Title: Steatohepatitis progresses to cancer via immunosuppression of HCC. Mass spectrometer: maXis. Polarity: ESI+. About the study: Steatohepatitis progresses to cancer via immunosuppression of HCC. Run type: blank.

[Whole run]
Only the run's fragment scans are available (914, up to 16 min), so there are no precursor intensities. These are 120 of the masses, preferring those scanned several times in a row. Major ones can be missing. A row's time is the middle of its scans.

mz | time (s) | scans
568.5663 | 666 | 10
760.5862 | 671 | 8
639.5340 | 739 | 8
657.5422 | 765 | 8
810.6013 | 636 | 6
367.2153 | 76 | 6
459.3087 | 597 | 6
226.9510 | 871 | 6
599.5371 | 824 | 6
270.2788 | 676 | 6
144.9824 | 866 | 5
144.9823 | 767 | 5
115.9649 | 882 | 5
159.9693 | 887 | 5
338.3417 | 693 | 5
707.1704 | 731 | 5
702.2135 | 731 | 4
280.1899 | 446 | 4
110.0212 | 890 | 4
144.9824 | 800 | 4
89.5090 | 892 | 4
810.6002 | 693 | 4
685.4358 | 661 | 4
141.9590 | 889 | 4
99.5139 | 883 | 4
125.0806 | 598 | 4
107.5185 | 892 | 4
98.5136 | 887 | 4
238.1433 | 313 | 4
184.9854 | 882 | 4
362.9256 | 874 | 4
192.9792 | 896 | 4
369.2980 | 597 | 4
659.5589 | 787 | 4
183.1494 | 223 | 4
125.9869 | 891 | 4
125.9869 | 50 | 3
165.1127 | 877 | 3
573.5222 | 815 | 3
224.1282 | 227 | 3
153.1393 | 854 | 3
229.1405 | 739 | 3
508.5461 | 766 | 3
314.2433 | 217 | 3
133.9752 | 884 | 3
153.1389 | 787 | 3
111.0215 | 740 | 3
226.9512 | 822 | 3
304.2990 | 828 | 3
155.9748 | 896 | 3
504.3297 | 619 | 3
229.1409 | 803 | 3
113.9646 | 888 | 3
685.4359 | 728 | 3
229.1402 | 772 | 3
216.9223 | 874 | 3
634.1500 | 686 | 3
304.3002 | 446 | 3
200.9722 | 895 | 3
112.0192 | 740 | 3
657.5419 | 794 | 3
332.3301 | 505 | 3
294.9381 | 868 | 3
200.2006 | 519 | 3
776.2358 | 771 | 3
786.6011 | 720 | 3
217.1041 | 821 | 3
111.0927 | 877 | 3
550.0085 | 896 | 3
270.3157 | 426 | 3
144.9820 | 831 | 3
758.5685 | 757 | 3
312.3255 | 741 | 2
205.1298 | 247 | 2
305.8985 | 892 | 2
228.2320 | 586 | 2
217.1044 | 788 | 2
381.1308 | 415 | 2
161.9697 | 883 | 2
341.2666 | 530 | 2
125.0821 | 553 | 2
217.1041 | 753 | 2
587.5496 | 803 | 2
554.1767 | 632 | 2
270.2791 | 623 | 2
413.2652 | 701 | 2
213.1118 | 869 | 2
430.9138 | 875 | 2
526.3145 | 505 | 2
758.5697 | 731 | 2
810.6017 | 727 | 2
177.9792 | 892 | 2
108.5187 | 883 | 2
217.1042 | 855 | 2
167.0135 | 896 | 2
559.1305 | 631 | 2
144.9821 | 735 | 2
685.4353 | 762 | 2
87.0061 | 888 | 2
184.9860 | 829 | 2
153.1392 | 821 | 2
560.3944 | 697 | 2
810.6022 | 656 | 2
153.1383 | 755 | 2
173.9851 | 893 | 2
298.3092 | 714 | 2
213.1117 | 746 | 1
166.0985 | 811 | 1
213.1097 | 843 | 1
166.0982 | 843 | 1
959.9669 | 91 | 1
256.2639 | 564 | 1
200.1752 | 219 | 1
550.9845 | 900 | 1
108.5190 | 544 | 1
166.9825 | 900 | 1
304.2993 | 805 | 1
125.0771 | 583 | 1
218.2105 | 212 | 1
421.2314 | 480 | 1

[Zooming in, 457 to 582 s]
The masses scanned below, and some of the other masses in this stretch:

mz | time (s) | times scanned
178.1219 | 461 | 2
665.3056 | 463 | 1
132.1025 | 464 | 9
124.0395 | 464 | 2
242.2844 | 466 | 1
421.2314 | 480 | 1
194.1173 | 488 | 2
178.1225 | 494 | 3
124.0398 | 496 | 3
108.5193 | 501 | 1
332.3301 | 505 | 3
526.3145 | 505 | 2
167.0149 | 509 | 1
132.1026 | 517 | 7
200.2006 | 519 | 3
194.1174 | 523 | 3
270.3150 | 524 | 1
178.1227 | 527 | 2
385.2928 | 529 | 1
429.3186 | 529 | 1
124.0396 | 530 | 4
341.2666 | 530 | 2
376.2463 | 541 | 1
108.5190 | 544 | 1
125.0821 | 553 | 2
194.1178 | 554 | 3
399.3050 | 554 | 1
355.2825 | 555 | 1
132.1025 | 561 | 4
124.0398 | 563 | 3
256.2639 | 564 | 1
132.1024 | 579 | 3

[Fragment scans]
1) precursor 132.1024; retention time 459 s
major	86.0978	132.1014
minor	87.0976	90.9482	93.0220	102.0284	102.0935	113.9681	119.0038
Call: [M+H]+ of C6H13NO2; a weak lead is Leucine, CC(C)CC(N)C(=O)O or something close to it. Estimated probability 0.60. Likely class: Carboxylic acids and derivatives.
Annotated peaks: 132.1014 C6H14NO2+ (precursor); 86.0978 C5H12N+ (CH2O2 lost)

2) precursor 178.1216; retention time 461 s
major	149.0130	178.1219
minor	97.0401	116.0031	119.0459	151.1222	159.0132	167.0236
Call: Ion formula C11H16NO+; adduct and structure open. A better scan would help confirm this.

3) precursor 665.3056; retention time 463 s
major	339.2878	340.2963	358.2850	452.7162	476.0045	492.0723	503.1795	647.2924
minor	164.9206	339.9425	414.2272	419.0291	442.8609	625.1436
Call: Losses from the precursor: H2O to 647.2924. Candidate ion formulas, none certain: C36H45N2O10+, score 0.40. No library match.

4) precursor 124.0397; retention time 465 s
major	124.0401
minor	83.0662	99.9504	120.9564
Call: Ion formula C6H6NO2+; adduct and structure open. A better scan would help confirm this.

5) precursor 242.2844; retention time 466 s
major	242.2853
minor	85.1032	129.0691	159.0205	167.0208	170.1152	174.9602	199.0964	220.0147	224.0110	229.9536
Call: Tentative composition C16H36N+.

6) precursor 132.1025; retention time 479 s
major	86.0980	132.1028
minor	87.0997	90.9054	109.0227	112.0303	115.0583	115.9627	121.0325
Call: [M+H]+ of C6H13NO2; a weak lead is Leucine, CC(C)CC(N)C(=O)O or something close to it. Estimated probability 0.60. Likely class: Carboxylic acids and derivatives. A better scan would help confirm this.
Annotated peaks: 132.1028 C6H14NO2+ (precursor); 86.0980 C5H12N+ (CH2O2 lost)

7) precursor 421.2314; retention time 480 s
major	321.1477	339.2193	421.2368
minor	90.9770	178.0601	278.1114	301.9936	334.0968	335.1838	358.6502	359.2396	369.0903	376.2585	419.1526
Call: Tentative composition C18H39NaO7P+. A better scan would help confirm this.

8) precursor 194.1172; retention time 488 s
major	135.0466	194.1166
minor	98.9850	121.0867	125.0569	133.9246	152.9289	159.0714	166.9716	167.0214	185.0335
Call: Ion formula C11H16NO2+; adduct and structure open. A better scan would help confirm this.

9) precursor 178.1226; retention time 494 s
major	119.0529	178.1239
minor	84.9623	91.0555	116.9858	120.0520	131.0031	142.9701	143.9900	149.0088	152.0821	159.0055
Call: Tentative composition C11H16NO+.

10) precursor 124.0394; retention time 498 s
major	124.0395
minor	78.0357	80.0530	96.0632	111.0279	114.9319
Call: Tentative composition C6H6NO2+. A better scan would help confirm this.

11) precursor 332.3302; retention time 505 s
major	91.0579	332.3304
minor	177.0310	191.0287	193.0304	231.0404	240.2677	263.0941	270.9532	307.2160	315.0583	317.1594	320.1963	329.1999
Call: Tentative composition C23H42N+.

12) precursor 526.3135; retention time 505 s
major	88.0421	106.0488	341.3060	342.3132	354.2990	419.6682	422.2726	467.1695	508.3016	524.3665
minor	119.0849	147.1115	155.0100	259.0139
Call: Losses from the precursor: H2O to 508.3016. Candidate ion formulas, none certain: C24H49NO9P+, score 0.73. The first would be C24H48NO9P as [M+H]+. If C24H49NO9P+: peaks explained: 508.3016 C24H47NO8P+, 354.2990 C21H40NO3+, 341.3060 C21H41O3+, 155.0100 C3H8O5P+, 119.0849 C9H11+, 106.0488 C3H8NO3+. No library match.

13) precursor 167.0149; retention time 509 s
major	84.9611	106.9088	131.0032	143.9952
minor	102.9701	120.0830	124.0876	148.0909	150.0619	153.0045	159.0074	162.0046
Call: Likely inorganic or metal-containing ion. Estimated probability 0.80.

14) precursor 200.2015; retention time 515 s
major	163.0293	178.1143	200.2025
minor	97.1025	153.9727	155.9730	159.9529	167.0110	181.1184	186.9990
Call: Tentative composition C12H26NO+. A better scan would help confirm this.

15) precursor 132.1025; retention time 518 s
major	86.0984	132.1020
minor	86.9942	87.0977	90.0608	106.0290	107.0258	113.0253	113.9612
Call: Ion formula C6H14NO2+; adduct and structure open.

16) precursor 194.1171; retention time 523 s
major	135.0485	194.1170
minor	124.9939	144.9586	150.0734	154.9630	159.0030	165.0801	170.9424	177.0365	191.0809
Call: Tentative composition C11H16NO2+. A better scan would help confirm this.

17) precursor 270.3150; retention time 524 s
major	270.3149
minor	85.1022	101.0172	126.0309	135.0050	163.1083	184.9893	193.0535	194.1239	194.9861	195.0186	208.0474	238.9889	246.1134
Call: Tentative composition C18H40N+.

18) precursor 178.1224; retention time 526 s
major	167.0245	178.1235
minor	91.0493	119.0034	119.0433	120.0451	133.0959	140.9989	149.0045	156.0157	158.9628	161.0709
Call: Ion formula C11H16NO+; adduct and structure open. A better scan would help confirm this.

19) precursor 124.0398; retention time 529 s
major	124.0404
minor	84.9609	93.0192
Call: [M+H]+ of C6H5NO2; best candidate, uncertain: nicotinic acid, O=C(O)c1cccnc1. A better scan would help confirm this. Estimated probability 0.68.
Candidates for C6H5NO2 [M+H]+, with the chance of each: 0.68 nicotinic acid, O=C(O)c1cccnc1; 0.32 other

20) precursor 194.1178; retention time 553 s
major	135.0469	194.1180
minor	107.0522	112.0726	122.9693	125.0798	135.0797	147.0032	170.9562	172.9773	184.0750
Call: Ion formula C11H16NO2+; adduct and structure open. A better scan would help confirm this.

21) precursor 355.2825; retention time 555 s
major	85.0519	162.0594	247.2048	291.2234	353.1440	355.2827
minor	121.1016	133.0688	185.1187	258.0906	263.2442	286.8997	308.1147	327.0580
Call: Ion formula C21H39O4+; adduct and structure open. A better scan would help confirm this.

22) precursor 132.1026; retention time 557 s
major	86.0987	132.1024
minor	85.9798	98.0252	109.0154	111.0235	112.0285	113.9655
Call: Ion formula C6H14NO2+; adduct and structure open. A better scan would help confirm this.

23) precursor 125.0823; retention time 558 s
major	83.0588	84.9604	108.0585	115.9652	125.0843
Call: Tentative composition C5H9N4+.

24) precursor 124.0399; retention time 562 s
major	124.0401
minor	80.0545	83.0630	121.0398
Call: Ion formula C6H6NO2+; adduct and structure open. A better scan would help confirm this.

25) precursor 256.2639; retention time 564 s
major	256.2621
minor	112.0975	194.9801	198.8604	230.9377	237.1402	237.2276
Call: Tentative composition C16H34NO+. A better scan would help confirm this.

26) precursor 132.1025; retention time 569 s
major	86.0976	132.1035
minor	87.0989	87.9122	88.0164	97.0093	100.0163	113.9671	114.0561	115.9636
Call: Losses from the precursor: CH2O2 to 86.0976. Small ions: 86.0976 C5H12N+. Possible markers: 86.0976 (leucine or isoleucine immonium). Candidate ion formulas, none certain: C6H14NO2+, score 0.58. The first would be C6H13NO2 as [M+H]+. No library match.

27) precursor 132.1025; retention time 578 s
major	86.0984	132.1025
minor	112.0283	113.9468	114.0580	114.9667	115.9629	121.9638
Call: Ion formula C6H14NO2+; adduct and structure open. A better scan would help confirm this.

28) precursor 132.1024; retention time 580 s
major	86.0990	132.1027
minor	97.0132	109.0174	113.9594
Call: Ion formula C6H14NO2+; adduct and structure open. A better scan would help confirm this.

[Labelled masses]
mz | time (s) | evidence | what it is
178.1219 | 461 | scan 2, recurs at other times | probably C11H16NO+ (perhaps background, or a peak's tail)
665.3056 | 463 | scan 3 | unlabelled
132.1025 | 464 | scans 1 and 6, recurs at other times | tentatively Leucine or an isomer, C6H13NO2 [M+H]+ (perhaps background, or a peak's tail)
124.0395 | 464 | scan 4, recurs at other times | probably C6H6NO2+ (perhaps background, or a peak's tail)
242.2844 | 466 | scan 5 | tentatively C16H36N+
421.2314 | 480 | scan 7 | tentatively C18H39NaO7P+
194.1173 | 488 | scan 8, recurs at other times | probably C11H16NO2+ (perhaps background, or a peak's tail)
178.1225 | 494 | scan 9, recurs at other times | tentatively C11H16NO+ (perhaps background, or a peak's tail)
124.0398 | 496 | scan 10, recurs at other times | tentatively C6H6NO2+ (perhaps background, or a peak's tail)
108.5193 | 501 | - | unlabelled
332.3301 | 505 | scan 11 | tentatively C23H42N+
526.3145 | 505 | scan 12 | unlabelled
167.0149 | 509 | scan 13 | probably an inorganic or metal-containing ion
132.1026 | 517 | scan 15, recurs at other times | probably C6H14NO2+ (perhaps background, or a peak's tail)
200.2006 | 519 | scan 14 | tentatively C12H26NO+
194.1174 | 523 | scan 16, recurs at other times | tentatively C11H16NO2+ (perhaps background, or a peak's tail)
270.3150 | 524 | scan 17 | tentatively C18H40N+
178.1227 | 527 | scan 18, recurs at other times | probably C11H16NO+ (perhaps background, or a peak's tail)
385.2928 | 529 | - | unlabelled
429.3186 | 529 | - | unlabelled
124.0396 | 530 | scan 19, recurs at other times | tentatively nicotinic acid, C6H5NO2 [M+H]+ (perhaps background, or a peak's tail)
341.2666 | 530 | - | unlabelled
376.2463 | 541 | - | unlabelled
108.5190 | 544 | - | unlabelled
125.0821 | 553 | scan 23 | tentatively C5H9N4+
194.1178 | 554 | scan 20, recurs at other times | probably C11H16NO2+ (perhaps background, or a peak's tail)
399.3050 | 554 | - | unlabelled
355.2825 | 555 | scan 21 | probably C21H39O4+
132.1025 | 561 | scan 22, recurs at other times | probably C6H14NO2+ (perhaps background, or a peak's tail)
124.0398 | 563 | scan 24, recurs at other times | probably C6H6NO2+ (perhaps background, or a peak's tail)
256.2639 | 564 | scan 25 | tentatively C16H34NO+
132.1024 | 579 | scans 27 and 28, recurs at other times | probably C6H14NO2+ (perhaps background, or a peak's tail)